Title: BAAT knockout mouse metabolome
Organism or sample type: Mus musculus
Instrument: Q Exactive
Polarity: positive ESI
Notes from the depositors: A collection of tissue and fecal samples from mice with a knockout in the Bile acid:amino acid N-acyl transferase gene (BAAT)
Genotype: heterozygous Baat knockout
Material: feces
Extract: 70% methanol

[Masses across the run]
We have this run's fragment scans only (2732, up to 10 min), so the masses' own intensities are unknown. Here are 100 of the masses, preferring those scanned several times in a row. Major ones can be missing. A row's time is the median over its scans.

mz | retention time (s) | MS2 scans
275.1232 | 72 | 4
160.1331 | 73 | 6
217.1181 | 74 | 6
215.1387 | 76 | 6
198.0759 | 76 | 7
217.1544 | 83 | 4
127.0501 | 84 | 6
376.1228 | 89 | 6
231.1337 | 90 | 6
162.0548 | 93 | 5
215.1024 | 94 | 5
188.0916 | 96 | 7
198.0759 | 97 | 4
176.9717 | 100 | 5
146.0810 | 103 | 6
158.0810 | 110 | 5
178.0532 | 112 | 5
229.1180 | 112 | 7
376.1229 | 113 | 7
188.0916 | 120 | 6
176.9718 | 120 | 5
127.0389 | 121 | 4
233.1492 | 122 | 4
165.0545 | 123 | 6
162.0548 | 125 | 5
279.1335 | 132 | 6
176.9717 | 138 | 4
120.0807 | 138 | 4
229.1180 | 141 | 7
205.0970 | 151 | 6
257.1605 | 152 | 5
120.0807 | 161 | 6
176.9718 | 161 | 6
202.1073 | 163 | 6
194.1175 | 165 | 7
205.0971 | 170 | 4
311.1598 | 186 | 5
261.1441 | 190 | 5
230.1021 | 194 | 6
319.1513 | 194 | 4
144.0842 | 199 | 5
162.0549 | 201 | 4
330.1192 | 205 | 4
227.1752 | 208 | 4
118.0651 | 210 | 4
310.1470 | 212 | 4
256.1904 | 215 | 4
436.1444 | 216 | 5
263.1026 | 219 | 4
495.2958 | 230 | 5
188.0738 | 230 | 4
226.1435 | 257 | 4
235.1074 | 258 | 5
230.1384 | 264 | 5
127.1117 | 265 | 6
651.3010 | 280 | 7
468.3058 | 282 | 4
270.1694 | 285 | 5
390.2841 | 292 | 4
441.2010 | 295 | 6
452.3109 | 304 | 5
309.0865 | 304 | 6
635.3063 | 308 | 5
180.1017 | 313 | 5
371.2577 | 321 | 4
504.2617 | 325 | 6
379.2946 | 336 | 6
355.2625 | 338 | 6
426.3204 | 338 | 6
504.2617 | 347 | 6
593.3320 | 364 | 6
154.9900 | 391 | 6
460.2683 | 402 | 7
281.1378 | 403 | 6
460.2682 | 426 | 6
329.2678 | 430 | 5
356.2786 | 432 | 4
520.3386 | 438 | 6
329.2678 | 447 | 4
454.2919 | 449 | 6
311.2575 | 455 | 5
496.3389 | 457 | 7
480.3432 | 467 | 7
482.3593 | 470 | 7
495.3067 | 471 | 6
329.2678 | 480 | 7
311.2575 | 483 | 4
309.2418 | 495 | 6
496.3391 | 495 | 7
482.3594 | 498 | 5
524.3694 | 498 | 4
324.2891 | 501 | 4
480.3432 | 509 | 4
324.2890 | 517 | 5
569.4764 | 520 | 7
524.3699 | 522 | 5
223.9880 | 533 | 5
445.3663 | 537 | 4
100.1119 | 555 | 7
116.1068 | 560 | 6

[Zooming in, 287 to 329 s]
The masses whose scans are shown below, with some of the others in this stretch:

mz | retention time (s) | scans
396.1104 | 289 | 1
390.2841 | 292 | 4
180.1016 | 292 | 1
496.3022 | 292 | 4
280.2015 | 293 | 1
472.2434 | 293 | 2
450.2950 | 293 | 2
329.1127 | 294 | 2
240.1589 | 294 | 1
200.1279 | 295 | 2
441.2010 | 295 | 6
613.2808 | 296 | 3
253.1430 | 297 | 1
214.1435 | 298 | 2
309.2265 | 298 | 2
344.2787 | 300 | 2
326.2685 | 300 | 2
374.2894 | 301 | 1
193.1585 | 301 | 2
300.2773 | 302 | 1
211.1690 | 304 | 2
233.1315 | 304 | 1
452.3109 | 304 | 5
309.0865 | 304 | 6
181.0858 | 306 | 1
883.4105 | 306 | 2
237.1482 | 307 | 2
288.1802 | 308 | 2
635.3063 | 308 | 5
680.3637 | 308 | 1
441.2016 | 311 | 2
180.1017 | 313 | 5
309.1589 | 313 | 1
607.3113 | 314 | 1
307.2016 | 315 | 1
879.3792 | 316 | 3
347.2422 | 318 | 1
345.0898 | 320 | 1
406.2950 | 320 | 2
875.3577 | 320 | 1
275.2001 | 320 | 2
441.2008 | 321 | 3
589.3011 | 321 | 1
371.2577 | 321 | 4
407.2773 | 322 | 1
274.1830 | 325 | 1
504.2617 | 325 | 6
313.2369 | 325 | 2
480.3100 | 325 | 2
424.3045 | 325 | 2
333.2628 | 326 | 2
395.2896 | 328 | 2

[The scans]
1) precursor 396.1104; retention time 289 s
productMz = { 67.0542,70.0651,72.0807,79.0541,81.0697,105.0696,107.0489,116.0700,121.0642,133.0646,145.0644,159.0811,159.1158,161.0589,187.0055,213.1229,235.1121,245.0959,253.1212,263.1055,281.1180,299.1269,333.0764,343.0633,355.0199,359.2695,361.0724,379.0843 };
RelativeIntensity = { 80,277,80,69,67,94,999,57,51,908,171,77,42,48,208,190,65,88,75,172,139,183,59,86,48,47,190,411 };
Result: Composition C18H22NO7S+; not identified further. Estimated probability 0.98. Class: Furanoid lignans.
Peak formulas, by exact mass: m/z 67.0542 C5H7+; m/z 79.0541 C6H7+; m/z 81.0697 C6H9+; m/z 105.0696 C8H9+; m/z 107.0489 C7H7O+; m/z 121.0642 C8H9O+; m/z 133.0646 C9H9O+; m/z 145.0644 C10H9O+; m/z 159.0811 C11H11O+; m/z 159.1158 C12H15+; m/z 161.0589 C10H9O2+; m/z 187.0055 C7H7O4S+; m/z 235.1121 C17H15O+; m/z 253.1212 C17H17O2+; m/z 299.1269 C18H19O4+ (loss of H3NO3S); m/z 343.0633 C18H15O5S+ (loss of 2 H2O + NH3); m/z 361.0724 C18H17O6S+ (loss of H2O + NH3); m/z 379.0843 C18H19O7S+ (loss of NH3)

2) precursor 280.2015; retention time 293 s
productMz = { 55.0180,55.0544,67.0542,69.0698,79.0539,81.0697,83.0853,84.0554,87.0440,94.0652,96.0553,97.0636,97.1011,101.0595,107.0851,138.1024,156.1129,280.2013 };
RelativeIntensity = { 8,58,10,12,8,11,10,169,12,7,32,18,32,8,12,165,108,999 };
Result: Tentative formulas, best first: C15H26N3O2+ 0.70. Assuming C15H26N3O2+: peaks explained: 156.1129 C7H14N3O+, 138.1024 C7H12N3+, 107.0851 C8H11+, 101.0595 C5H9O2+, 97.1011 C7H13+, 96.0553 C4H6N3+, 94.0652 C6H8N+, 87.0440 C4H7O2+, 84.0554 C3H6N3+, 83.0853 C6H11+, 81.0697 C6H9+, 79.0539 C6H7+, 69.0698 C5H9+, 67.0542 C5H7+, 55.0544 C4H7+, 55.0180 C3H3O+.

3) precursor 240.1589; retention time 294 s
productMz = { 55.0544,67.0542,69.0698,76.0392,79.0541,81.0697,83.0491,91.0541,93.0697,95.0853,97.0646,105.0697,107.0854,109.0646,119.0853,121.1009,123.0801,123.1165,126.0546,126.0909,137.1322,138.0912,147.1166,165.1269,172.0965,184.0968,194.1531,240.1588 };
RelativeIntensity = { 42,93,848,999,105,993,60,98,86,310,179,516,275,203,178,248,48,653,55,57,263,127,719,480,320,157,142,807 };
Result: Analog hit: 3-hydroxydecanoyl glycine | CCCCCCCC(O)CC(=O)NCC(=O)O | [M+H-H2O]+ | delta +12.0000 | +C. That gives C13H22NO3+. Treat the relationship as a lead only.
Peak formulas, by exact mass: m/z 55.0544 C4H7+; m/z 67.0542 C5H7+; m/z 69.0698 C5H9+; m/z 76.0392 C2H6NO2+; m/z 79.0541 C6H7+; m/z 81.0697 C6H9+; m/z 83.0491 C5H7O+; m/z 91.0541 C7H7+; m/z 93.0697 C7H9+; m/z 95.0853 C7H11+; m/z 97.0646 C6H9O+; m/z 105.0697 C8H9+; m/z 107.0854 C8H11+; m/z 109.0646 C7H9O+; m/z 119.0853 C9H11+; m/z 121.1009 C9H13+; m/z 123.0801 C8H11O+; m/z 123.1165 C9H15+; m/z 137.1322 C10H17+; m/z 147.1166 C11H15+ (loss of C2H7NO3); m/z 165.1269 C11H17O+ (loss of C2H5NO2); m/z 194.1531 C12H20NO+ (loss of CH2O2); m/z 240.1588 precursor

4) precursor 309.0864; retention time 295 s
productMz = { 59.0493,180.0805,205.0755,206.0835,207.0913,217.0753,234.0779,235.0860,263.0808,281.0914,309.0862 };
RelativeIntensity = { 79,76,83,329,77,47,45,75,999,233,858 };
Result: [M+H]+ of C17H12N2O4; best candidate, uncertain: Flazin, O=C(O)c1cc2c([nH]c3ccccc32)c(-c2ccc(CO)o2)n1. Estimated probability 0.52.
Peak formulas, by exact mass: m/z 180.0805 C13H10N+; m/z 205.0755 C14H9N2+; m/z 206.0835 C14H10N2+•; m/z 207.0913 C14H11N2+; m/z 217.0753 C15H9N2+ (loss of C2H4O4); m/z 235.0860 C15H11N2O+ (loss of C2H2O3); m/z 263.0808 C16H11N2O2+ (loss of CH2O2); m/z 281.0914 C16H13N2O3+ (loss of CO); m/z 309.0862 precursor
Possible structures for C17H12N2O4 [M+H]+ (probability): Flazin, O=C(O)c1cc2c([nH]c3ccccc32)c(-c2ccc(CO)o2)n1: 52%; O=C1c2ncccc2-c2[nH]c(=O)c3cc(CO)c(CO)cc3c21: 3%; other: 45%

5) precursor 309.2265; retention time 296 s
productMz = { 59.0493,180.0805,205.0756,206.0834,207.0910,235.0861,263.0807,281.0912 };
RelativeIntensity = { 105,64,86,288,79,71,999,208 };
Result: Tentative composition C15H33O6+. Some main peaks are unassigned, so the spectrum may be mixed.

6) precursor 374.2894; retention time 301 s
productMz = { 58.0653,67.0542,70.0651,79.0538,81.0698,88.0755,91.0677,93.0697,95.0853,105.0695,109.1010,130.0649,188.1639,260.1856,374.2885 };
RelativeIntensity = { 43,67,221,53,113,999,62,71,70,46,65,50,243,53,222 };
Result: Ion C20H40NO5+, likely [M+H]+ of C20H39NO5; structure open. Estimated probability 0.82.
Peak formulas, by exact mass: m/z 58.0653 C3H8N+; m/z 67.0542 C5H7+; m/z 70.0651 C4H8N+; m/z 79.0538 C6H7+; m/z 81.0698 C6H9+; m/z 88.0755 C4H10NO+; m/z 93.0697 C7H9+; m/z 95.0853 C7H11+; m/z 105.0695 C8H9+; m/z 109.1010 C8H13+; m/z 130.0649 C9H8N+; m/z 188.1639 C10H22NO2+; m/z 260.1856 C13H26NO4+; m/z 374.2885 precursor

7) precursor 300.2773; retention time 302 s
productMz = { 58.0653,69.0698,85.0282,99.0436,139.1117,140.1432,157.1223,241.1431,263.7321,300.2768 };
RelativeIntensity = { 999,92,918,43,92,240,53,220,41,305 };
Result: Small ions: 85.0282 C4H5O2+, 69.0698 C5H9+, 58.0653 C3H8N+.

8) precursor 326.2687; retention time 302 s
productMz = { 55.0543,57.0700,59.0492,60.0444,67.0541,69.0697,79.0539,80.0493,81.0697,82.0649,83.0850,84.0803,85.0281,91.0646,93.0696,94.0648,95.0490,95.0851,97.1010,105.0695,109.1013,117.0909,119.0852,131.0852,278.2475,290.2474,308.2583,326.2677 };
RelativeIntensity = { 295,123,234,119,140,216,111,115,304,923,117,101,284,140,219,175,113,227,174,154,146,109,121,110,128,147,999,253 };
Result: Tentatively the lipid SPB 19:3;O3 (C19H35NO3, [M+H]+). Estimated probability 0.74.
Peak formulas, by exact mass: m/z 55.0543 C4H7+; m/z 57.0700 C4H9+; m/z 59.0492 C3H7O+; m/z 60.0444 C2H6NO+; m/z 67.0541 C5H7+; m/z 69.0697 C5H9+; m/z 79.0539 C6H7+; m/z 80.0493 C5H6N+; m/z 81.0697 C6H9+; m/z 82.0649 C5H8N+; m/z 83.0850 C6H11+; m/z 84.0803 C5H10N+; m/z 85.0281 C4H5O2+; m/z 93.0696 C7H9+; m/z 94.0648 C6H8N+; m/z 95.0490 C6H7O+; m/z 95.0851 C7H11+; m/z 97.1010 C7H13+; m/z 105.0695 C8H9+; m/z 109.1013 C8H13+; m/z 117.0909 C6H13O2+; m/z 119.0852 C9H11+; m/z 131.0852 C10H11+; m/z 278.2475 C18H32NO+ (loss of CH4O2); m/z 290.2474 C19H32NO+ (loss of 2 H2O); m/z 308.2583 C19H34NO2+ (loss of H2O); m/z 326.2677 precursor

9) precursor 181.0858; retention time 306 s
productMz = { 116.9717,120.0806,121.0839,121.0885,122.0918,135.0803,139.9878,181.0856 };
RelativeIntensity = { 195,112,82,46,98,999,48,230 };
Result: Tentative formulas, best first: C10H13O3+ 0.55. The first would be C10H12O3 as [M+H]+. Neutral losses: CH2O2 to 135.0803. Small ions: 135.0803 C9H11O+.

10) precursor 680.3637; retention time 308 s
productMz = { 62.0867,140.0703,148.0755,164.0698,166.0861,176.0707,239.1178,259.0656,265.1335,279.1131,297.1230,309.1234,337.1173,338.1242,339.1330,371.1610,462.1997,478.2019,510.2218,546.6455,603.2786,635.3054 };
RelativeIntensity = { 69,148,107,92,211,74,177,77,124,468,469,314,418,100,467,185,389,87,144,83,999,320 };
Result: Neutral losses: C2H7N to 635.3054. Small ions: 140.0703 C7H10NO2+.

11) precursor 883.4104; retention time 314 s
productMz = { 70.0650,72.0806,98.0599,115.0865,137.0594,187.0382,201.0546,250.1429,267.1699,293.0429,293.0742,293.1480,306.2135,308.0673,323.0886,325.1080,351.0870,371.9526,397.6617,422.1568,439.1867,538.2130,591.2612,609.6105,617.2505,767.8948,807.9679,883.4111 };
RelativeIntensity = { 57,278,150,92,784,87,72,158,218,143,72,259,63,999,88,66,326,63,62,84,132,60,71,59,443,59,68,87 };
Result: Tentative composition C48H59N4O12+. Estimated probability 0.63.
Peak formulas, by exact mass: m/z 70.0650 C4H8N+; m/z 72.0806 C4H10N+; m/z 98.0599 C5H8NO+; m/z 115.0865 C5H11N2O+; m/z 137.0594 C8H9O2+; m/z 187.0382 C11H7O3+; m/z 201.0546 C12H9O3+; m/z 250.1429 C14H20NO3+; m/z 267.1699 C14H23N2O3+; m/z 293.1480 C15H21N2O4+; m/z 325.1080 C20H13N4O+; m/z 439.1867 C24H27N2O6+; m/z 883.4111 precursor

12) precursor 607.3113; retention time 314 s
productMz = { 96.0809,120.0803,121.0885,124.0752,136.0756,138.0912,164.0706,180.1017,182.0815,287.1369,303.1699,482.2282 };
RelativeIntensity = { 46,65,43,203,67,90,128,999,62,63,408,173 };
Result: Ion C33H43N4O7+, likely [M+H]+ of C33H42N4O7; structure open. Estimated probability 0.81. Class: Tetrapyrroles and derivatives.
Peak formulas, by exact mass: m/z 96.0809 C6H10N+; m/z 120.0803 C8H10N+; m/z 124.0752 C7H10NO+; m/z 136.0756 C8H10NO+; m/z 138.0912 C8H12NO+; m/z 164.0706 C9H10NO2+; m/z 180.1017 C10H14NO2+; m/z 182.0815 C9H12NO3+; m/z 303.1699 C17H23N2O3+; m/z 482.2282 C26H32N3O6+

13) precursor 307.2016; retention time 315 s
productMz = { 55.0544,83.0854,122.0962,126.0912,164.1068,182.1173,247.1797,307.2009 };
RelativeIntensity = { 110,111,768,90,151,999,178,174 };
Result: Tentative composition C17H27N2O3+. Estimated probability 0.51.
Peak formulas, by exact mass: m/z 55.0544 C4H7+; m/z 83.0854 C6H11+; m/z 122.0962 C8H12N+; m/z 126.0912 C7H12NO+; m/z 164.1068 C10H14NO+; m/z 182.1173 C10H16NO2+; m/z 247.1797 C15H23N2O+ (loss of C2H4O2); m/z 307.2009 precursor

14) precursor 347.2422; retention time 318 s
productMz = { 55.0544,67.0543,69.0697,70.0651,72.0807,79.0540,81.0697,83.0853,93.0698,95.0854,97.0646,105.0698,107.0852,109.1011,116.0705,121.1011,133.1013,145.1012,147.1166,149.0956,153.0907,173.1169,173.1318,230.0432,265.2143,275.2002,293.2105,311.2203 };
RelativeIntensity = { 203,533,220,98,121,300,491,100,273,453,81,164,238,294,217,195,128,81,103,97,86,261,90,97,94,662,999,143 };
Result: Ion C18H35O6+, likely [M+H]+ of C18H34O6; structure open. Estimated probability 0.99. Class: Fatty Acyls.
Peak formulas, by exact mass: m/z 55.0544 C4H7+; m/z 67.0543 C5H7+; m/z 69.0697 C5H9+; m/z 79.0540 C6H7+; m/z 81.0697 C6H9+; m/z 83.0853 C6H11+; m/z 93.0698 C7H9+; m/z 95.0854 C7H11+; m/z 97.0646 C6H9O+; m/z 105.0698 C8H9+; m/z 107.0852 C8H11+; m/z 109.1011 C8H13+; m/z 121.1011 C9H13+; m/z 133.1013 C10H13+; m/z 145.1012 C11H13+; m/z 147.1166 C11H15+; m/z 149.0956 C10H13O+; m/z 153.0907 C9H13O2+; m/z 173.1169 C9H17O3+; m/z 173.1318 C13H17+; m/z 275.2002 C18H27O2+; m/z 293.2105 C18H29O3+ (loss of 3 H2O); m/z 311.2203 C18H31O4+ (loss of 2 H2O)

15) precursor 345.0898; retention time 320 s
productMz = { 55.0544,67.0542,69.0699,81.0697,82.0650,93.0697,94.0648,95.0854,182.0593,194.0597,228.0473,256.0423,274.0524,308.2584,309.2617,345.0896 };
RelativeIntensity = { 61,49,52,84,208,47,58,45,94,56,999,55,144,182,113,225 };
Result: Ion C17H17N2O4S+, likely [M+H]+ of C17H16N2O4S; structure open. Estimated probability 0.80.
Peak formulas, by exact mass: m/z 55.0544 C4H7+; m/z 67.0542 C5H7+; m/z 69.0699 C5H9+; m/z 81.0697 C6H9+; m/z 82.0650 C5H8N+; m/z 93.0697 C7H9+; m/z 94.0648 C6H8N+; m/z 95.0854 C7H11+; m/z 182.0593 C12H8NO+; m/z 194.0597 C13H8NO+; m/z 228.0473 C13H10NOS+; m/z 256.0423 C14H10NO2S+ (loss of C3H7NO2); m/z 274.0524 C14H12NO3S+ (loss of C3H5NO); m/z 345.0896 precursor

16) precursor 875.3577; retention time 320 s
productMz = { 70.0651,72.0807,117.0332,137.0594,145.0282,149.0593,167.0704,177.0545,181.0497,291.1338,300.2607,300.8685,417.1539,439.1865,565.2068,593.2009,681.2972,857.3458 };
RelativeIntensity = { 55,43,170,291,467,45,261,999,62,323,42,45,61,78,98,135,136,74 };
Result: Small ions: 167.0704 C9H11O3+, 70.0651 C4H8N+.

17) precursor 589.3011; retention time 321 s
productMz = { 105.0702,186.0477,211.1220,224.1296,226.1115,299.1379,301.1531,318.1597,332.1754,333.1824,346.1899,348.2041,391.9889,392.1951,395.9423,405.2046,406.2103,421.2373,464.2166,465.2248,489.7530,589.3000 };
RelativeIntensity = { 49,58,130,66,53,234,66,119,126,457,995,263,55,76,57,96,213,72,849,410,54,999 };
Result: Ion C33H41N4O6+, likely [M+H]+ of C33H40N4O6; structure open. Estimated probability 0.84. Class: Tetrapyrroles and derivatives.
Peak formulas, by exact mass: m/z 105.0702 C8H9+; m/z 211.1220 C14H15N2+; m/z 299.1379 C17H19N2O3+; m/z 301.1531 C17H21N2O3+; m/z 318.1597 C20H20N3O+; m/z 332.1754 C21H22N3O+; m/z 333.1824 C21H23N3O+•; m/z 346.1899 C22H24N3O+; m/z 348.2041 C19H28N2O4+•; m/z 392.1951 C23H26N3O3+; m/z 405.2046 C26H29O4+; m/z 406.2103 C24H28N3O3+; m/z 464.2166 C26H30N3O5+; m/z 589.3000 precursor
Possible structures for C33H40N4O6 [M+H]+ (probability): CC=C1C(=CC2=NC(=Cc3[nH]c(CC4NC(=O)C(CC)=C4C)c(C)c3CCC(=O)O)C(CCC(=O)O)=C2C)NC(=O)C1C (in silico): 10%; other: 90%

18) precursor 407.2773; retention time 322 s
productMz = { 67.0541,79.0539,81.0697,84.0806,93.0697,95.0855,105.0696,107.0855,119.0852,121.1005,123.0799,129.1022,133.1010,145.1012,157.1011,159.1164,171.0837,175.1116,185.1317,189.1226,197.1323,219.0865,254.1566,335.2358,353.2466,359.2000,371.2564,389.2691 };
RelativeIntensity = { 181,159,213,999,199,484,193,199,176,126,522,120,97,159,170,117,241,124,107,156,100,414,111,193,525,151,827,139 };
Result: Neutral losses: 2 H2O to 371.2564, 3 H2O to 353.2466. Small ions: 159.1164 C12H15+, 157.1011 C12H13+, 145.1012 C11H13+, 133.1010 C10H13+, 129.1022 C6H13N2O+, 123.0799 C8H11O+, 121.1005 C9H13+, 119.0852 C9H11+, 107.0855 C8H11+, 105.0696 C8H9+, 95.0855 C7H11+, 93.0697 C7H9+, 84.0806 C5H10N+, 81.0697 C6H9+, 79.0539 C6H7+, 67.0541 C5H7+. Commonly read as 84.0806 (lysine or pipecolate immonium), though other structures fit.

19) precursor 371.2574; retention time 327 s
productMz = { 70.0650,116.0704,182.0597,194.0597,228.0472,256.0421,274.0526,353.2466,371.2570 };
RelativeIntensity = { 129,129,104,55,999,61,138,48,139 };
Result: Small ions: 116.0704 C5H10NO2+, 70.0650 C4H8N+.

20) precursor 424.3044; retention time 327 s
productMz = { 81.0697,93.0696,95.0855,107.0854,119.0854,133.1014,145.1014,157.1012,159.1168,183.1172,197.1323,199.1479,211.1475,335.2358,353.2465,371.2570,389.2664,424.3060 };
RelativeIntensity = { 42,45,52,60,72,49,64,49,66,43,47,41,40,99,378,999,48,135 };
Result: Putatively 3-Dehydrocholic acid (C24H38O5, [M+NH4]+): CC(CCC(=O)O)C1CCC2C3C(O)CC4CC(=O)CCC4(C)C3CC(O)C12C. Class: Lipids and lipid-like molecules > Steroids and steroid derivatives.
Peak formulas, by exact mass: m/z 81.0697 C6H9+; m/z 93.0696 C7H9+; m/z 95.0855 C7H11+; m/z 107.0854 C8H11+; m/z 119.0854 C9H11+; m/z 133.1014 C10H13+; m/z 145.1014 C11H13+; m/z 157.1012 C12H13+; m/z 159.1168 C12H15+; m/z 183.1172 C14H15+; m/z 197.1323 C15H17+; m/z 199.1479 C15H19+; m/z 211.1475 C16H19+; m/z 335.2358 C24H31O+; m/z 353.2465 C24H33O2+; m/z 371.2570 C24H35O3+ (loss of 2 H2O + NH3); m/z 424.3060 precursor

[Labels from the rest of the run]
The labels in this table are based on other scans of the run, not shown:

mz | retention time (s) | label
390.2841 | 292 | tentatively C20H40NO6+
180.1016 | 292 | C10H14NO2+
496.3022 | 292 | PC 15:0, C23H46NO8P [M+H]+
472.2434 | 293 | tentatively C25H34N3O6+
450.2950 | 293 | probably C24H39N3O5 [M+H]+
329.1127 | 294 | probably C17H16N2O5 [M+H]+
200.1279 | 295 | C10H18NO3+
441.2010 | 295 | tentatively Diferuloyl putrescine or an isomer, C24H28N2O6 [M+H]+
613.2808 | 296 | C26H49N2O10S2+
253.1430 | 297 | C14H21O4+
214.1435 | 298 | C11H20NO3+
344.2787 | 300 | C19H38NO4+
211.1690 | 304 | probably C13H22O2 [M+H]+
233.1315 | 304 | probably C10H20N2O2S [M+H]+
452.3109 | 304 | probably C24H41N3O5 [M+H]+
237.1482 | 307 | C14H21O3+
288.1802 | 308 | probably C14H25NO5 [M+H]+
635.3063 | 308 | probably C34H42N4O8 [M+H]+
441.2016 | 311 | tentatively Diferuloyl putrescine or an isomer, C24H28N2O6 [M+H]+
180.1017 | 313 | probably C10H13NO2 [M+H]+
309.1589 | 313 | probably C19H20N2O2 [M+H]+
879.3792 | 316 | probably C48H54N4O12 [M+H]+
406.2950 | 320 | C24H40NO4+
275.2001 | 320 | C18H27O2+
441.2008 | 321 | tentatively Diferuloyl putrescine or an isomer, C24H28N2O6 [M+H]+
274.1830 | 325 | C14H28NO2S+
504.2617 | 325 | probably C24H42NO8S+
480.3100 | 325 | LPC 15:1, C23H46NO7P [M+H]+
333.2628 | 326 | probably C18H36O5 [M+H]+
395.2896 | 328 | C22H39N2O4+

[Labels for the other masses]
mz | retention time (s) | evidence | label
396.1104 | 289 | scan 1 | C18H22NO7S+
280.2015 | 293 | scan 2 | not assigned
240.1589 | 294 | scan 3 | C13H22NO3+
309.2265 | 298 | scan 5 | tentatively C15H33O6+ (the spectrum may be mixed)
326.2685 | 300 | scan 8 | tentatively SPB 19:3;O3, C19H35NO3 [M+H]+
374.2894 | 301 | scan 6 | probably C20H39NO5 [M+H]+
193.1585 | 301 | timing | probably [M+H-H2O]+ of the molecule that gives 211.1690 (C13H22O2)
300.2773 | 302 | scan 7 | not assigned
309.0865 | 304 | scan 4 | tentatively Flazin, C17H12N2O4 [M+H]+
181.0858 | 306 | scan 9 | not assigned
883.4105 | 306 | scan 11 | tentatively C48H59N4O12+
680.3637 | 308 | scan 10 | not assigned
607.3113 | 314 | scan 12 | probably C33H42N4O7 [M+H]+
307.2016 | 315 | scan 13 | tentatively C17H27N2O3+
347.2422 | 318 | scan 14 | probably C18H34O6 [M+H]+
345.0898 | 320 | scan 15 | probably C17H16N2O4S [M+H]+
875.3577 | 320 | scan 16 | not assigned
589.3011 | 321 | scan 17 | probably C33H40N4O6 [M+H]+
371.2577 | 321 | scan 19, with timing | probably [M+H-2H2O]+ of the molecule that gives 424.3045 (putatively 3-Dehydrocholic acid)
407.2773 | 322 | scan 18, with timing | probably [M+H]+ of the molecule that gives 424.3045 (putatively 3-Dehydrocholic acid)
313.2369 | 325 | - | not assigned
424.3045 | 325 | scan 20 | putatively 3-Dehydrocholic acid, C24H38O5 [M+NH4]+

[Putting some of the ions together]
- At 304 s, 2 masses probably come from one molecule, C13H22O2: 211.1690 [M+H]+ and 193.1585 [M+H-H2O]+.
- At 325 s, 3 masses probably come from one molecule, putatively 3-Dehydrocholic acid (C24H38O5): 424.3045 [M+NH4]+, 407.2773 [M+H]+ and 371.2577 [M+H-2H2O]+.